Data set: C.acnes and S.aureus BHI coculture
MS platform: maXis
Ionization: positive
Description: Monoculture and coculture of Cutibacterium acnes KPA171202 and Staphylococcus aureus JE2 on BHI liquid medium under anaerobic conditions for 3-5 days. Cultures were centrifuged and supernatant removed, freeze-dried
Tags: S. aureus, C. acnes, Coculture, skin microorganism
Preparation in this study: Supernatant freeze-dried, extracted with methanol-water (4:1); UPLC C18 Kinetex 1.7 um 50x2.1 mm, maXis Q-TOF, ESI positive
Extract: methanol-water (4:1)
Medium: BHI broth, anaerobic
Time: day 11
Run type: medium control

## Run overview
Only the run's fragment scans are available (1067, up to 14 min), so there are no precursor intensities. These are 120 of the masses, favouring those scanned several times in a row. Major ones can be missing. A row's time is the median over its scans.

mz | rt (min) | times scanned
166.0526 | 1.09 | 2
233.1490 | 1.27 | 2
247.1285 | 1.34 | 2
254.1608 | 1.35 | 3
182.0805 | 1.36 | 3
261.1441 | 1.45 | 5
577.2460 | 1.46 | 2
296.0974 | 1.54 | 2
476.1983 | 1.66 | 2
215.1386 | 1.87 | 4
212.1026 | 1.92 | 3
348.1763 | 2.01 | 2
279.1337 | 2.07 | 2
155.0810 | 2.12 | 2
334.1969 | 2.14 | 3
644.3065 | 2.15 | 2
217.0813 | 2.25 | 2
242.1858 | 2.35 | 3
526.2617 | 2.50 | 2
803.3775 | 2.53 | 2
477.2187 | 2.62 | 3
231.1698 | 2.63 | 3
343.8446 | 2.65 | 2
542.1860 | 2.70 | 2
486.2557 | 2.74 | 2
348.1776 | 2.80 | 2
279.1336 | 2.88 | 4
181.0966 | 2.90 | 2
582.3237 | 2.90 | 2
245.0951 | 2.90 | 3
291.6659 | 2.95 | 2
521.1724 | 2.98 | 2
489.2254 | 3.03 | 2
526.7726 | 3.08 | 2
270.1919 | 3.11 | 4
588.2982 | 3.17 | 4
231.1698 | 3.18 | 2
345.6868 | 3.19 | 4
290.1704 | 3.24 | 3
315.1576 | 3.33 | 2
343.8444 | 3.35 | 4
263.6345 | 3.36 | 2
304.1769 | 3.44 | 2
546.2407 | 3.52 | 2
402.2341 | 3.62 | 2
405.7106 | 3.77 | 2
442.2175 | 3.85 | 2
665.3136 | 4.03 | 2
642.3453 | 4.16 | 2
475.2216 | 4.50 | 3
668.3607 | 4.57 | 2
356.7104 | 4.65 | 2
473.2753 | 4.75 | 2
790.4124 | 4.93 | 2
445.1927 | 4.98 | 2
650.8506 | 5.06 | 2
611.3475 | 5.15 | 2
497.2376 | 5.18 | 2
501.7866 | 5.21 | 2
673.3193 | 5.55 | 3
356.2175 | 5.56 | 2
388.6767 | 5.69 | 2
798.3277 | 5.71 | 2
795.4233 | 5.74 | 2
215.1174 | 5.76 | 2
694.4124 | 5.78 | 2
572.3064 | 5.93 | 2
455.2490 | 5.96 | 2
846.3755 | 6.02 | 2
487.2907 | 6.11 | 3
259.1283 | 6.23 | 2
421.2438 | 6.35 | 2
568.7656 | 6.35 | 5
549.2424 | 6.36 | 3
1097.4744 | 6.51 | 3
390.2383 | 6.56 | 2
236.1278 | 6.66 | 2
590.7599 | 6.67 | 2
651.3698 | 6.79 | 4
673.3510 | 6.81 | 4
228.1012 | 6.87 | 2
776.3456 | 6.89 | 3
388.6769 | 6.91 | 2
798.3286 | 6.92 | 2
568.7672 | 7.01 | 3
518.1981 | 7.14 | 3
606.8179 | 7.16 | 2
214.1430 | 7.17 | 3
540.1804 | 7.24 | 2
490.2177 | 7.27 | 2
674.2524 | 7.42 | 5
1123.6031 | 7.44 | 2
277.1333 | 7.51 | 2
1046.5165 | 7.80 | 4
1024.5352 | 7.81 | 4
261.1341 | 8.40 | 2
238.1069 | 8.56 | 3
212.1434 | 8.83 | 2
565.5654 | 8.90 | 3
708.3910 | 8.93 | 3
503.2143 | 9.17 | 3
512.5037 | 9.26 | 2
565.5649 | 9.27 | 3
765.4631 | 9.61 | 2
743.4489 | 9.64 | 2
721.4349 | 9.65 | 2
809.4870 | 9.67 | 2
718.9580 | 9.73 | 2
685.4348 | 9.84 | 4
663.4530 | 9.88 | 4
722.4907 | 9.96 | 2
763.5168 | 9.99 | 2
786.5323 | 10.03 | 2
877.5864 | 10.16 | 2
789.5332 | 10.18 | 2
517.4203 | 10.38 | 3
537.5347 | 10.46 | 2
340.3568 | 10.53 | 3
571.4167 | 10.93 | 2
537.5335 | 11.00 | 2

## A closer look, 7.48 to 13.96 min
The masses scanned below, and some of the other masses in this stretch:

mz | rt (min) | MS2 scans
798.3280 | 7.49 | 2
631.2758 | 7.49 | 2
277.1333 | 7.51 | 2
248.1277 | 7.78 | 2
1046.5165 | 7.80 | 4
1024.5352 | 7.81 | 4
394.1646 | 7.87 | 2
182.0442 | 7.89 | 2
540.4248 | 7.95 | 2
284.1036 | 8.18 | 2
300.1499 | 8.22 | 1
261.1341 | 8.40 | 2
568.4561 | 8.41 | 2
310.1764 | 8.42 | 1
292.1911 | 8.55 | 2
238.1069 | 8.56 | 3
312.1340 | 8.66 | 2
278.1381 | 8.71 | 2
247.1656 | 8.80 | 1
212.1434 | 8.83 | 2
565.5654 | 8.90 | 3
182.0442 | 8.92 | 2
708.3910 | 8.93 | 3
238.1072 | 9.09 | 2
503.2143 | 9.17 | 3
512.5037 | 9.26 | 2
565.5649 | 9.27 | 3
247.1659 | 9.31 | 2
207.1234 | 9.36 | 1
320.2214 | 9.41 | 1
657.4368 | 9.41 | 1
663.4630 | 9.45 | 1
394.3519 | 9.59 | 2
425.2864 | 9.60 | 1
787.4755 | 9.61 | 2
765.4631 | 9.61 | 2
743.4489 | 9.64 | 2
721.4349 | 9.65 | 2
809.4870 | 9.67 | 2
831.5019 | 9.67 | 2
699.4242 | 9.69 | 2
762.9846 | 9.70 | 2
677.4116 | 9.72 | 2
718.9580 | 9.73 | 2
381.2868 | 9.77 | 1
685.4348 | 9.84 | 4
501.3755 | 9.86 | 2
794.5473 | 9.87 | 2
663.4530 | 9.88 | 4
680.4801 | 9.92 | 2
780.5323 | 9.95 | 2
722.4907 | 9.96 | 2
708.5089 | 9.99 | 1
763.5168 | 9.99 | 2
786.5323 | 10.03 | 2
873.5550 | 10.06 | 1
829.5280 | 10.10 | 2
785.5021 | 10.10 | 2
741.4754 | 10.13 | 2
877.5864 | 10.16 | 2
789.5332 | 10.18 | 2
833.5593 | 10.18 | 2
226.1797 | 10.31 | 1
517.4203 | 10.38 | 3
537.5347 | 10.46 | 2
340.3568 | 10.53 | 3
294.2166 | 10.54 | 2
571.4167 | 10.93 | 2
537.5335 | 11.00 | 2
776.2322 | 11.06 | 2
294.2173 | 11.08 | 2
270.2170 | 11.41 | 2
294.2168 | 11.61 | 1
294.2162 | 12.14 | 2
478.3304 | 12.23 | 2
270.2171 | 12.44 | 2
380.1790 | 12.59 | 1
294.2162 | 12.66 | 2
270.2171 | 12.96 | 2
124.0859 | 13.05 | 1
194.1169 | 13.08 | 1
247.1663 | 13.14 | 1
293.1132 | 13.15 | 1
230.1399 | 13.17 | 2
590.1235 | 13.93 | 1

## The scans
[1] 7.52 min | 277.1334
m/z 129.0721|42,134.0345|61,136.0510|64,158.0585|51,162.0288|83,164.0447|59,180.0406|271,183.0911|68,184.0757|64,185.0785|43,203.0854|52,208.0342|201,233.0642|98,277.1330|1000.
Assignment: Tentative composition C18H17N2O+. This scan alone may not settle the call.

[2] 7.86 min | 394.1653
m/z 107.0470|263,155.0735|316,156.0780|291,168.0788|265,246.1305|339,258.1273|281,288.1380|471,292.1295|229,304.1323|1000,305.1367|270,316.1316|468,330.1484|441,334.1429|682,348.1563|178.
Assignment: Tentative composition C23H24NO5+. Estimated probability 0.68.
Assigned peaks:
  m/z 258.1273 C19H16N+ (loss of C4H8O5)
  m/z 288.1380 C20H18NO+ (loss of C3H6O4)
  m/z 292.1295 C16H20O5+•
  m/z 304.1323 C20H18NO2+ (loss of C3H6O3)
  m/z 316.1316 C21H18NO2+ (loss of C2H6O3)
  m/z 330.1484 C22H20NO2+ (loss of CH2O2 + H2O)
  m/z 334.1429 C21H20NO3+ (loss of C2H4O2)
  m/z 348.1563 C22H22NO3+ (loss of CH2O2)

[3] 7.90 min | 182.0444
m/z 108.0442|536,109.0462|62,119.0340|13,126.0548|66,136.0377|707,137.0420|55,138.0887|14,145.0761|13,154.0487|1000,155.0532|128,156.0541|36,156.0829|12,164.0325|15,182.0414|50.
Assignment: Tentative composition C8H8NO4+. The call may need more than this one scan. Estimated probability 0.81.
Assigned peaks:
  m/z 108.0442 C6H6NO+ (loss of C2H2O3)
  m/z 126.0548 C6H8NO2+ (loss of C2O2)
  m/z 154.0487 C7H8NO3+ (loss of CO)

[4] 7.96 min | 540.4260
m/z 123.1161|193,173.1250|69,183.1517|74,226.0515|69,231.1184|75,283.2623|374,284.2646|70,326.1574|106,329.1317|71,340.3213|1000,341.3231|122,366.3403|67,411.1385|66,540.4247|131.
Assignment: Tentative composition C31H58NO6+.

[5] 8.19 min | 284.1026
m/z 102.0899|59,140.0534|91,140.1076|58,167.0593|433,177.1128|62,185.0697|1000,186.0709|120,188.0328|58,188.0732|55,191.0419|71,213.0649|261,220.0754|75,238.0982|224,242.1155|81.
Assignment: C15H14N3O3+; most likely C15H13N3O3 as [M+H]+. No structure assigned. This scan alone may not settle the call. Estimated probability 0.70.
Assigned peaks:
  m/z 167.0593 C11H7N2+ (loss of C4H7NO3)
  m/z 185.0697 C11H9N2O+ (loss of C4H5NO2)
  m/z 188.0328 C10H6NO3+ (loss of C5H8N2)
  m/z 213.0649 C12H9N2O2+ (loss of C3H5NO)

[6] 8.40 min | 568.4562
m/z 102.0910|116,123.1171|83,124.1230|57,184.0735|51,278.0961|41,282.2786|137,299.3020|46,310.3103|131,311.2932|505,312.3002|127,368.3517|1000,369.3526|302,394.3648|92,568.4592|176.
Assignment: C33H62NO6+; most likely C33H61NO6 as [M+H]+. No structure assigned. Estimated probability 0.80.
Assigned peaks:
  m/z 102.0910 C5H12NO+
  m/z 123.1171 C9H15+
  m/z 282.2786 C18H36NO+
  m/z 310.3103 C20H40NO+
  m/z 311.2932 C20H39O2+
  m/z 368.3517 C23H46NO2+
  m/z 394.3648 C25H48NO2+ (loss of C8H14O4)
  m/z 568.4592 precursor
Chance of each structure for C33H61NO6 [M+H]+:
  CCCCCCCCCCCCCCCCCC(=O)OCCN1C(C)(C)CC(OC(=O)CCC(=O)O)CC1(C)C (in silico) 0.21
  other 0.79

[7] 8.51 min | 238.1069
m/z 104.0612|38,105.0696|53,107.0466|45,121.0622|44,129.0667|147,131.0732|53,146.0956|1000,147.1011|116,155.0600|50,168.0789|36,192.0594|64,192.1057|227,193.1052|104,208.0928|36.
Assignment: C12H16NO4+; most likely C12H15NO4 as [M+H]+. No structure assigned. This scan alone may not settle the call. Estimated probability 0.93.
Assigned peaks:
  m/z 105.0696 C8H9+ (loss of C4H7NO4)
  m/z 146.0956 C10H12N+ (loss of C2H4O4)
Chance of each structure for C12H15NO4 [M+H]+:
  1-carboxyethylphenylalanine, CC(NC(Cc1ccccc1)C(=O)O)C(=O)O 0.27
  other 0.73

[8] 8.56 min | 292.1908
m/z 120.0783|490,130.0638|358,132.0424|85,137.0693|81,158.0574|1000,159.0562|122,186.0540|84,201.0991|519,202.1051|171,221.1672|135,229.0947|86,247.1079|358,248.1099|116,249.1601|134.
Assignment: Composition C17H26NO3+; not identified further. This scan alone may not settle the call. Much of the strong signal is not assigned to this ion.

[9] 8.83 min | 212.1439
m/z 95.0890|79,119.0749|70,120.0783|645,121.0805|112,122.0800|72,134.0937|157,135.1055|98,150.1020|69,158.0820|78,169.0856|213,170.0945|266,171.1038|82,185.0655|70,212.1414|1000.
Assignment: Composition C15H18N+; not identified further. This scan alone may not settle the call. Much of the strong signal is not assigned to this ion.

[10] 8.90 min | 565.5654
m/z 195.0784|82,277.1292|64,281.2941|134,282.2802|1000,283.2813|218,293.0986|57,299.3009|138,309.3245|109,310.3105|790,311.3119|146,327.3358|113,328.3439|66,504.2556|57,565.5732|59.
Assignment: C36H73N2O2+; most likely C36H72N2O2 as [M+H]+. No structure assigned.

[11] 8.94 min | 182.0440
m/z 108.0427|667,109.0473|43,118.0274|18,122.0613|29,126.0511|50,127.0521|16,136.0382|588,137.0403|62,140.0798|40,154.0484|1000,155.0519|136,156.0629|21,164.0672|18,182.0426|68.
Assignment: Tentative composition C8H8NO4+. The call may need more than this one scan. Estimated probability 0.78.
Assigned peaks:
  m/z 136.0382 C7H6NO2+ (loss of CH2O2)
  m/z 154.0484 C7H8NO3+ (loss of CO)
  m/z 182.0426 precursor

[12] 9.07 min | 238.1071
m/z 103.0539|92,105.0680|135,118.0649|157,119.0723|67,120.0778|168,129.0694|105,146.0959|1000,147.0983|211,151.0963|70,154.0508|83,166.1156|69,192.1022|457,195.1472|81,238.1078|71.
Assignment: C12H16NO4+; most likely C12H15NO4 as [M+H]+. No structure assigned. Estimated probability 0.92. Likely class: Carboxylic acids and derivatives. This scan alone may not settle the call.
Assigned peaks:
  m/z 103.0539 C8H7+ (loss of C4H9NO4)
  m/z 118.0649 C8H8N+ (loss of C4H8O4)
  m/z 129.0694 C10H9+ (loss of C2H7NO4)
  m/z 146.0959 C10H12N+ (loss of C2H4O4)
  m/z 238.1078 precursor

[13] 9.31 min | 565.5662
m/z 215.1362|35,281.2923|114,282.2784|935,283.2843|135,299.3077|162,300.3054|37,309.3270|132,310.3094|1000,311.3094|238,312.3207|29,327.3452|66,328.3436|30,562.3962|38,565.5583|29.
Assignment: Likely N-[2-(hexadecanoylamino)ethyl]octadecanamide, CCCCCCCCCCCCCCCCCC(=O)NCCNC(=O)CCCCCCCCCCCCCCC or a close isomer (C36H72N2O2, [M+H]+). This scan alone may not settle the call. Estimated probability 0.74.
Assigned peaks:
  m/z 282.2784 C18H36NO+
  m/z 310.3094 C20H40NO+
  m/z 565.5583 precursor

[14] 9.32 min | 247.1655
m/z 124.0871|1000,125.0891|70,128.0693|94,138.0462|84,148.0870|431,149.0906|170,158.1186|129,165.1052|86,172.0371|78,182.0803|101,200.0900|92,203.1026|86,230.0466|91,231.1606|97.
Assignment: Tentative composition C11H23N2O4+. Estimated probability 0.60.
Assigned peaks:
  m/z 128.0693 C6H10NO2+ (loss of C5H13NO2)
  m/z 148.0870 C10H12O+•
  m/z 203.1026 C8H15N2O4+ (loss of C3H8)

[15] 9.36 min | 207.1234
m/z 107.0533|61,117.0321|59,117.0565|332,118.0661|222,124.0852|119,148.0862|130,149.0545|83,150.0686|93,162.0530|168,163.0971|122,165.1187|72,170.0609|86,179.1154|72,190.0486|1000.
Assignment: By mass alone: 163.0971 C8H11N4+, 148.0862 C8H10N3+. No formula scored well. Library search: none.

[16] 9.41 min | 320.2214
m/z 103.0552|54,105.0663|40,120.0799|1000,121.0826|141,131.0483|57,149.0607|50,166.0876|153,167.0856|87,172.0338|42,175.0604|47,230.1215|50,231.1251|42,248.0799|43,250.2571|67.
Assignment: C19H30NO3+; most likely C19H29NO3 as [M+H]+. No structure assigned. Estimated probability 0.83. Likely class: Carboxylic acids and derivatives. This scan alone may not settle the call.
Assigned peaks:
  m/z 120.0799 C8H10N+
  m/z 131.0483 C9H7O+ (loss of C10H23NO2)
  m/z 167.0856 C13H11+

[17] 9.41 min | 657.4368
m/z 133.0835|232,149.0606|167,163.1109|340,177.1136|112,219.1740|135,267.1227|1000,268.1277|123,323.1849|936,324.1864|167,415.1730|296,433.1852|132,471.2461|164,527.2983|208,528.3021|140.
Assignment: [M+H]+ of C39H60O8; best candidate, uncertain: CC(C)(C)c1cc(CCC(=O)OCC(CO)(CO)COC(=O)CCc2cc(C(C)(C)C)c(O)c(C(C)(C)C)c2)cc(C(C)(C)C)c1O. Estimated probability 0.61. Likely class: Benzene and substituted derivatives.
Assigned peaks:
  m/z 163.1109 C11H15O+
  m/z 219.1740 C15H23O+
  m/z 267.1227 C14H19O5+
  m/z 323.1849 C18H27O5+
  m/z 415.1730 C23H27O7+
  m/z 433.1852 C23H29O8+
  m/z 527.2983 C31H43O7+ (loss of C8H18O)
Chance of each structure for C39H60O8 [M+H]+:
  CC(C)(C)c1cc(CCC(=O)OCC(CO)(CO)COC(=O)CCc2cc(C(C)(C)C)c(O)c(C(C)(C)C)c2)cc(C(C)(C)C)c1O 0.61
  CC(C)(C)c1cc(CCC(=O)OCC(C)(COC(=O)CCc2cc(C(C)(C)C)c(O)c(C(C)(C)C)c2)C(O)O)cc(C(C)(C)C)c1O 0.07
  other 0.32

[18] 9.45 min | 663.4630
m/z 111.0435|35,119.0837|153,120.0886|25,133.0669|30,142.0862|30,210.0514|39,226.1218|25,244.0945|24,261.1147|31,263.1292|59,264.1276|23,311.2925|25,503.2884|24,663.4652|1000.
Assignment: By mass alone: 142.0862 C7H12NO2+, 111.0435 C6H7O2+. No formula scored well. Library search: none.

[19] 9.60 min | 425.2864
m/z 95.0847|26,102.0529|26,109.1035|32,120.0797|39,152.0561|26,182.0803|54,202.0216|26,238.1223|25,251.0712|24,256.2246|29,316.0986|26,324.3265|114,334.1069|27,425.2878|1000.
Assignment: By mass alone: 120.0797 C8H10N+, 95.0847 C7H11+. Possible markers: 120.0797 (phenylalanine immonium). No formula scored well. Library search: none.

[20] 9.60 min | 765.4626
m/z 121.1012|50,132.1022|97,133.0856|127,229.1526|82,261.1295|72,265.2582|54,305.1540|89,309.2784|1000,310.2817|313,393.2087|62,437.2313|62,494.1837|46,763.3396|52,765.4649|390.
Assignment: By mass alone: 133.0856 C6H13O3+, 121.1012 C9H13+. No formula scored well. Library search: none.

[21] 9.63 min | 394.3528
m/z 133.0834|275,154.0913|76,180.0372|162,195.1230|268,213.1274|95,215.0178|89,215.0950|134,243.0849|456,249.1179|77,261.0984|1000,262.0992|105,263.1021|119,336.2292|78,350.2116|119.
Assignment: Composition C21H48NO5+; not identified further. This scan alone may not settle the call. Much of the strong signal is not assigned to this ion.

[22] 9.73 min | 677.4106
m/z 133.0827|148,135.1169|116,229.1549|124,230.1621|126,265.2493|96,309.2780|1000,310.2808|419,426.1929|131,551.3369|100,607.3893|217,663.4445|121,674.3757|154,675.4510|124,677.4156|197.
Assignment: By mass alone: 135.1169 C10H15+. No formula scored well. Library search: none.

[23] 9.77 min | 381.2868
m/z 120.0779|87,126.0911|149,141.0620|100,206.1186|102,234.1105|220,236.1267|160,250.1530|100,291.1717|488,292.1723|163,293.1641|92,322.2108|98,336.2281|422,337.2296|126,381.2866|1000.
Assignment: Losses from the precursor: C2H7N to 336.2281. By mass alone: 126.0911 C7H12NO+. No formula scored well. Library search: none.

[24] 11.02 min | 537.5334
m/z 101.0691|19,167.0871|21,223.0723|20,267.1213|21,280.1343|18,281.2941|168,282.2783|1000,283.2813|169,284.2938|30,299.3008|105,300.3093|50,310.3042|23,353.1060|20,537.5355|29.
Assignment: [M+H]+ of C34H68N2O2; a weak lead is N-[2-(hexadecanoylamino)ethyl]hexadecanamide, CCCCCCCCCCCCCCCC(=O)NCCNC(=O)CCCCCCCCCCCCCCC or something close to it. This scan alone may not settle the call. Estimated probability 0.63.
Assigned peaks:
  m/z 281.2941 C18H37N2+
  m/z 282.2783 C18H36NO+
  m/z 537.5355 precursor

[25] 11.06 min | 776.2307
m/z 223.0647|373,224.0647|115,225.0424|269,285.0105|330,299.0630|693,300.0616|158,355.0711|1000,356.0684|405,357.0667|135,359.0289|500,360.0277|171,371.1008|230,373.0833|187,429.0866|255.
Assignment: Likely siloxane background ion. Estimated probability 0.95.

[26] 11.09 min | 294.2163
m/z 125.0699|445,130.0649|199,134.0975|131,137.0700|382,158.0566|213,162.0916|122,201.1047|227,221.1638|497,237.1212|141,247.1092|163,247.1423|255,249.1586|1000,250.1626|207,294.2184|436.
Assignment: Losses from the precursor: C2H7N to 249.1586. No formula scored well. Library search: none.

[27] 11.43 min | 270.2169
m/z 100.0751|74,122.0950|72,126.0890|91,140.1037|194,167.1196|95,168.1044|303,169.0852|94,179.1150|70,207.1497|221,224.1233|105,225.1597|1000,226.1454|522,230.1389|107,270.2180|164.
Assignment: Tentative composition C14H28N3O2+. This scan alone may not settle the call.

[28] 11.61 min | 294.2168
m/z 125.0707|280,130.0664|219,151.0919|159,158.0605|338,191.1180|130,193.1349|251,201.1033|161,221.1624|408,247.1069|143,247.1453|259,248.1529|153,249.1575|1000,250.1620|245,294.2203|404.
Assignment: Losses from the precursor: C2H7N to 249.1575. By mass alone: 125.0707 C6H9N2O+. No formula scored well. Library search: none.

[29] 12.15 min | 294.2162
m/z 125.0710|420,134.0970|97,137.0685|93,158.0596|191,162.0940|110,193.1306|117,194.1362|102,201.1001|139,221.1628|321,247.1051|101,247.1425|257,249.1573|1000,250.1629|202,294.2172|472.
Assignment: Losses from the precursor: C2H7N to 249.1573. By mass alone: 125.0710 C6H9N2O+. No formula scored well. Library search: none.

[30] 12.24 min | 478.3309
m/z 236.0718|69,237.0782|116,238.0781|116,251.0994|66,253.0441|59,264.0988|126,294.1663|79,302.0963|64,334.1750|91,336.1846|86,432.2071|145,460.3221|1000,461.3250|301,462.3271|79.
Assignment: Tentative composition C31H44NO3+. This scan alone may not settle the call.

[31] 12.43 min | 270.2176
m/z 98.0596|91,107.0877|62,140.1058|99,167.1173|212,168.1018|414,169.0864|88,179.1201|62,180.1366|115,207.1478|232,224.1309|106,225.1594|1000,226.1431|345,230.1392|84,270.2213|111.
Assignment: Tentative composition C14H28N3O2+. Estimated probability 0.86.
Assigned peaks:
  m/z 98.0596 C5H8NO+ (loss of C9H20N2O)
  m/z 140.1058 C8H14NO+ (loss of C6H14N2O)
  m/z 167.1173 C9H15N2O+ (loss of C5H13NO)
  m/z 168.1018 C9H14NO2+ (loss of C5H14N2)
  m/z 180.1366 C11H18NO+ (loss of C3H10N2O)
  m/z 207.1478 C12H19N2O+
  m/z 225.1594 C12H21N2O2+ (loss of C2H7N)

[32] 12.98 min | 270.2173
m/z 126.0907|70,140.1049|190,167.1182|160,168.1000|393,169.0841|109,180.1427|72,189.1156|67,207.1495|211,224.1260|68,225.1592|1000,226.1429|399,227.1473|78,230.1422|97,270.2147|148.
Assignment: Tentative composition C14H28N3O2+. This scan alone may not settle the call.

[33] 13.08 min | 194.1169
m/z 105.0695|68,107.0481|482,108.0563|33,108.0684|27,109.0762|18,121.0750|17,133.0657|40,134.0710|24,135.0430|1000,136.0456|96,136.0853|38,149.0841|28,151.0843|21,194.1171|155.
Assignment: Composition C11H16NO2+; not identified further. This scan alone may not settle the call. Estimated probability 0.97.
Assigned peaks:
  m/z 105.0695 C8H9+ (loss of C3H7NO2)
  m/z 107.0481 C7H7O+ (loss of C4H9NO)
  m/z 135.0430 C8H7O2+ (loss of C3H9N)
  m/z 194.1171 precursor
Chance of each structure for C11H16NO2 [M]+:
  (4-carboxyphenyl)methyl-trimethylazanium, C[N+](C)(C)Cc1ccc(C(=O)O)cc1 0.24
  other 0.76

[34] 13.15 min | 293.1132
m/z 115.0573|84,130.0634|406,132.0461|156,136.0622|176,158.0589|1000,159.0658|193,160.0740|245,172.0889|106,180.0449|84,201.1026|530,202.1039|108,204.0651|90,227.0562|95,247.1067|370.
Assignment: C14H17N2O5+; most likely C14H16N2O5 as [M+H]+. No structure assigned.

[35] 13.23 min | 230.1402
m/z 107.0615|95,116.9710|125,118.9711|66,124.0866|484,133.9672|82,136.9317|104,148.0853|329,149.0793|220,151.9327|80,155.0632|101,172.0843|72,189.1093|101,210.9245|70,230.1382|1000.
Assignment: Composition C12H16N5+; not identified further. This scan alone may not settle the call.

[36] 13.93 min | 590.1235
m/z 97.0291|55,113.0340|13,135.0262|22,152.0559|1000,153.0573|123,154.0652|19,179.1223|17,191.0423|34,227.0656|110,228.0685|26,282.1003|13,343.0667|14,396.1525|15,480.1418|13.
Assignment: C19H25N7O13P+; most likely C19H24N7O13P as [M+H]+. No structure assigned. Estimated probability 0.93. Likely class: Purine nucleotides.
Assigned peaks:
  m/z 152.0559 C5H6N5O+
Chance of each structure for C19H24N7O13P [M+H]+:
  Nc1nc2c(ncn2C2OC(CO)C(OP(=O)(O)OCC3OC(n4ccc(=O)[nH]c4=O)C(O)C3O)C2O)c(=O)[nH]1 0.10
  N=c1nc(O)c2ncn(C3OC(COP(=O)(O)OC4C(O)C(CO)OC4n4ccc(O)nc4=O)C(O)C3O)c2[nH]1 0.06
  Nc1nc2c(ncn2C2OC(COP(=O)(O)OC3C(CO)OC(n4ccc(=O)[nH]c4=O)C3O)C(O)C2O)c(=O)[nH]1 0.05
  Nc1nc2c(ncn2C2OC(COP(=O)(O)OCC3OC(n4ccc(=O)[nH]c4=O)C(O)C3O)C(O)C2O)c(=O)[nH]1 0.04
  other 0.75

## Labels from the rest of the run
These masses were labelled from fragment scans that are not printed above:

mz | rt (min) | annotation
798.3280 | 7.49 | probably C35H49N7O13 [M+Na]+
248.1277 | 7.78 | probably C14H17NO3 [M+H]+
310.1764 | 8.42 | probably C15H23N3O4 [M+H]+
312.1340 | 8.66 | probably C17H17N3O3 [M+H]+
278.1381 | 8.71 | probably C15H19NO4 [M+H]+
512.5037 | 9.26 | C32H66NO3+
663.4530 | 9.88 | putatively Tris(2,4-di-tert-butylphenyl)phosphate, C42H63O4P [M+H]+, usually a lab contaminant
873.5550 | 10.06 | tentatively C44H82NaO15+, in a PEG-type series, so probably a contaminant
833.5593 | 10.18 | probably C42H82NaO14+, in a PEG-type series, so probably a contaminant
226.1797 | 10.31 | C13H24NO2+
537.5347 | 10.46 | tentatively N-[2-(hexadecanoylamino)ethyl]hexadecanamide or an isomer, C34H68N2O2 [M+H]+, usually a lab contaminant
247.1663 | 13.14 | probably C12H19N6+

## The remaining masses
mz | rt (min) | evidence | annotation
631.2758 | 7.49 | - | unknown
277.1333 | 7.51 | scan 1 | tentatively C18H17N2O+
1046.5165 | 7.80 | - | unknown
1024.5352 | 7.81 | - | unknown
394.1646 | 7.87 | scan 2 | tentatively C23H24NO5+
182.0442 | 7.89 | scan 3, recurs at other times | tentatively C8H8NO4+ (perhaps background, or a peak's tail)
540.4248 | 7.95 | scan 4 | tentatively C31H58NO6+
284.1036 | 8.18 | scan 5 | probably C15H13N3O3 [M+H]+
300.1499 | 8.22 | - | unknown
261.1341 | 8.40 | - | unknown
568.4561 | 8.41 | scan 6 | probably C33H61NO6 [M+H]+
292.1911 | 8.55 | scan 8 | probably C17H26NO3+ (the spectrum may be mixed)
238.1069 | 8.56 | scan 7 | probably C12H15NO4 [M+H]+
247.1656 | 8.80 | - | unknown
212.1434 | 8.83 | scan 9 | probably C15H18N+ (the spectrum may be mixed)
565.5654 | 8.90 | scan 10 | probably C36H72N2O2 [M+H]+
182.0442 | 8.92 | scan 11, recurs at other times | tentatively C8H8NO4+ (perhaps background, or a peak's tail)
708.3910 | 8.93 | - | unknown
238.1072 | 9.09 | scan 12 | probably C12H15NO4 [M+H]+
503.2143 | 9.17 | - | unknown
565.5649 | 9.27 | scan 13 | likely N-[2-(hexadecanoylamino)ethyl]octadecanamide or an isomer, C36H72N2O2 [M+H]+, usually a lab contaminant
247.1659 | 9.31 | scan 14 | tentatively C11H23N2O4+
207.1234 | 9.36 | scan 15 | unknown
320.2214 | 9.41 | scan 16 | probably C19H29NO3 [M+H]+
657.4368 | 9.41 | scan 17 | tentatively CC(C)(C)c1cc(CCC(=O)OCC(CO)(CO)COC(=O)CCc2cc(C(C)(C)C)c(O)c(C(C)(C)C)c2)cc(C(C)(C)C)c1O, C39H60O8 [M+H]+, usually a lab contaminant
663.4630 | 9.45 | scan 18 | unknown
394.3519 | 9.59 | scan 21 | probably C21H48NO5+ (the spectrum may be mixed)
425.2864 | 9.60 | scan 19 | unknown
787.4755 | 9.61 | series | probably a PEG-type polymer or detergent, in a series 44.026 Da apart in neutral mass
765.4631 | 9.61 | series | probably a PEG-type polymer or detergent, in a series 44.026 Da apart in neutral mass
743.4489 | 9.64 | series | probably a PEG-type polymer or detergent, in a series 44.026 Da apart in neutral mass
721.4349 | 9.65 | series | probably a PEG-type polymer or detergent, in a series 44.026 Da apart in neutral mass
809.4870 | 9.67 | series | probably a PEG-type polymer or detergent, in a series 44.026 Da apart in neutral mass
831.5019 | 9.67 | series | probably a PEG-type polymer or detergent, in a series 44.026 Da apart in neutral mass
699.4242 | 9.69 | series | probably a PEG-type polymer or detergent, in a series 44.026 Da apart in neutral mass
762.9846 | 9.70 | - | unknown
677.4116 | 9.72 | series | probably a PEG-type polymer or detergent, in a series 44.026 Da apart in neutral mass
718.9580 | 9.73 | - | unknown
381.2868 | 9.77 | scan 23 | unknown
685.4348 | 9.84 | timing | probably [M+Na]+ of the molecule that gives 663.4530 (putatively Tris(2,4-di-tert-butylphenyl)phosphate), usually a lab contaminant
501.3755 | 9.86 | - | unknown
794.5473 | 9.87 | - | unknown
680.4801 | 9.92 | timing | probably [M+NH4]+ of the molecule that gives 663.4530 (putatively Tris(2,4-di-tert-butylphenyl)phosphate), usually a lab contaminant
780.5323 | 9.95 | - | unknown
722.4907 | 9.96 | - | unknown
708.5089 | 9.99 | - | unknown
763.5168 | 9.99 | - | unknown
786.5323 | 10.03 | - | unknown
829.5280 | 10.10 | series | probably a PEG-type polymer or detergent, in a series 44.026 Da apart in neutral mass
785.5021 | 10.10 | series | probably a PEG-type polymer or detergent, in a series 44.026 Da apart in neutral mass
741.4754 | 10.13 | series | probably a PEG-type polymer or detergent, in a series 44.026 Da apart in neutral mass
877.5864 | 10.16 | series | probably a PEG-type polymer or detergent, in a series 44.026 Da apart in neutral mass
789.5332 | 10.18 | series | probably a PEG-type polymer or detergent, in a series 44.026 Da apart in neutral mass
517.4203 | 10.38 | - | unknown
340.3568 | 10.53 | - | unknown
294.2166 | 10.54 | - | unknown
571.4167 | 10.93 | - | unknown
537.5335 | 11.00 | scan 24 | tentatively N-[2-(hexadecanoylamino)ethyl]hexadecanamide or an isomer, C34H68N2O2 [M+H]+, usually a lab contaminant
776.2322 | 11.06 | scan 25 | probably a siloxane background ion
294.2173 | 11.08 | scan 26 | unknown
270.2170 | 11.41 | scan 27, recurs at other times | tentatively C14H28N3O2+ (perhaps background, or a peak's tail)
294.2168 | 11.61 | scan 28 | unknown
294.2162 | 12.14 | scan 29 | unknown
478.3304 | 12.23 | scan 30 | tentatively C31H44NO3+
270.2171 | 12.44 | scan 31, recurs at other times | tentatively C14H28N3O2+ (perhaps background, or a peak's tail)
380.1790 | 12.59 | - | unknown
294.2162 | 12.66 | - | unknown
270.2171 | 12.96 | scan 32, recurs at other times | tentatively C14H28N3O2+ (perhaps background, or a peak's tail)
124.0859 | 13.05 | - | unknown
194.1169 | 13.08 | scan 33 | probably C11H16NO2+
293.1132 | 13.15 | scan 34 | probably C14H16N2O5 [M+H]+
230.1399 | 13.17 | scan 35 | probably C12H16N5+
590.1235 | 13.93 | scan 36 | probably C19H24N7O13P [M+H]+

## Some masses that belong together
- At 9.88 min, 3 masses probably come from one molecule, putatively Tris(2,4-di-tert-butylphenyl)phosphate (C42H63O4P), usually a lab contaminant: 663.4530 [M+H]+, 685.4348 [M+Na]+ and 680.4801 [M+NH4]+.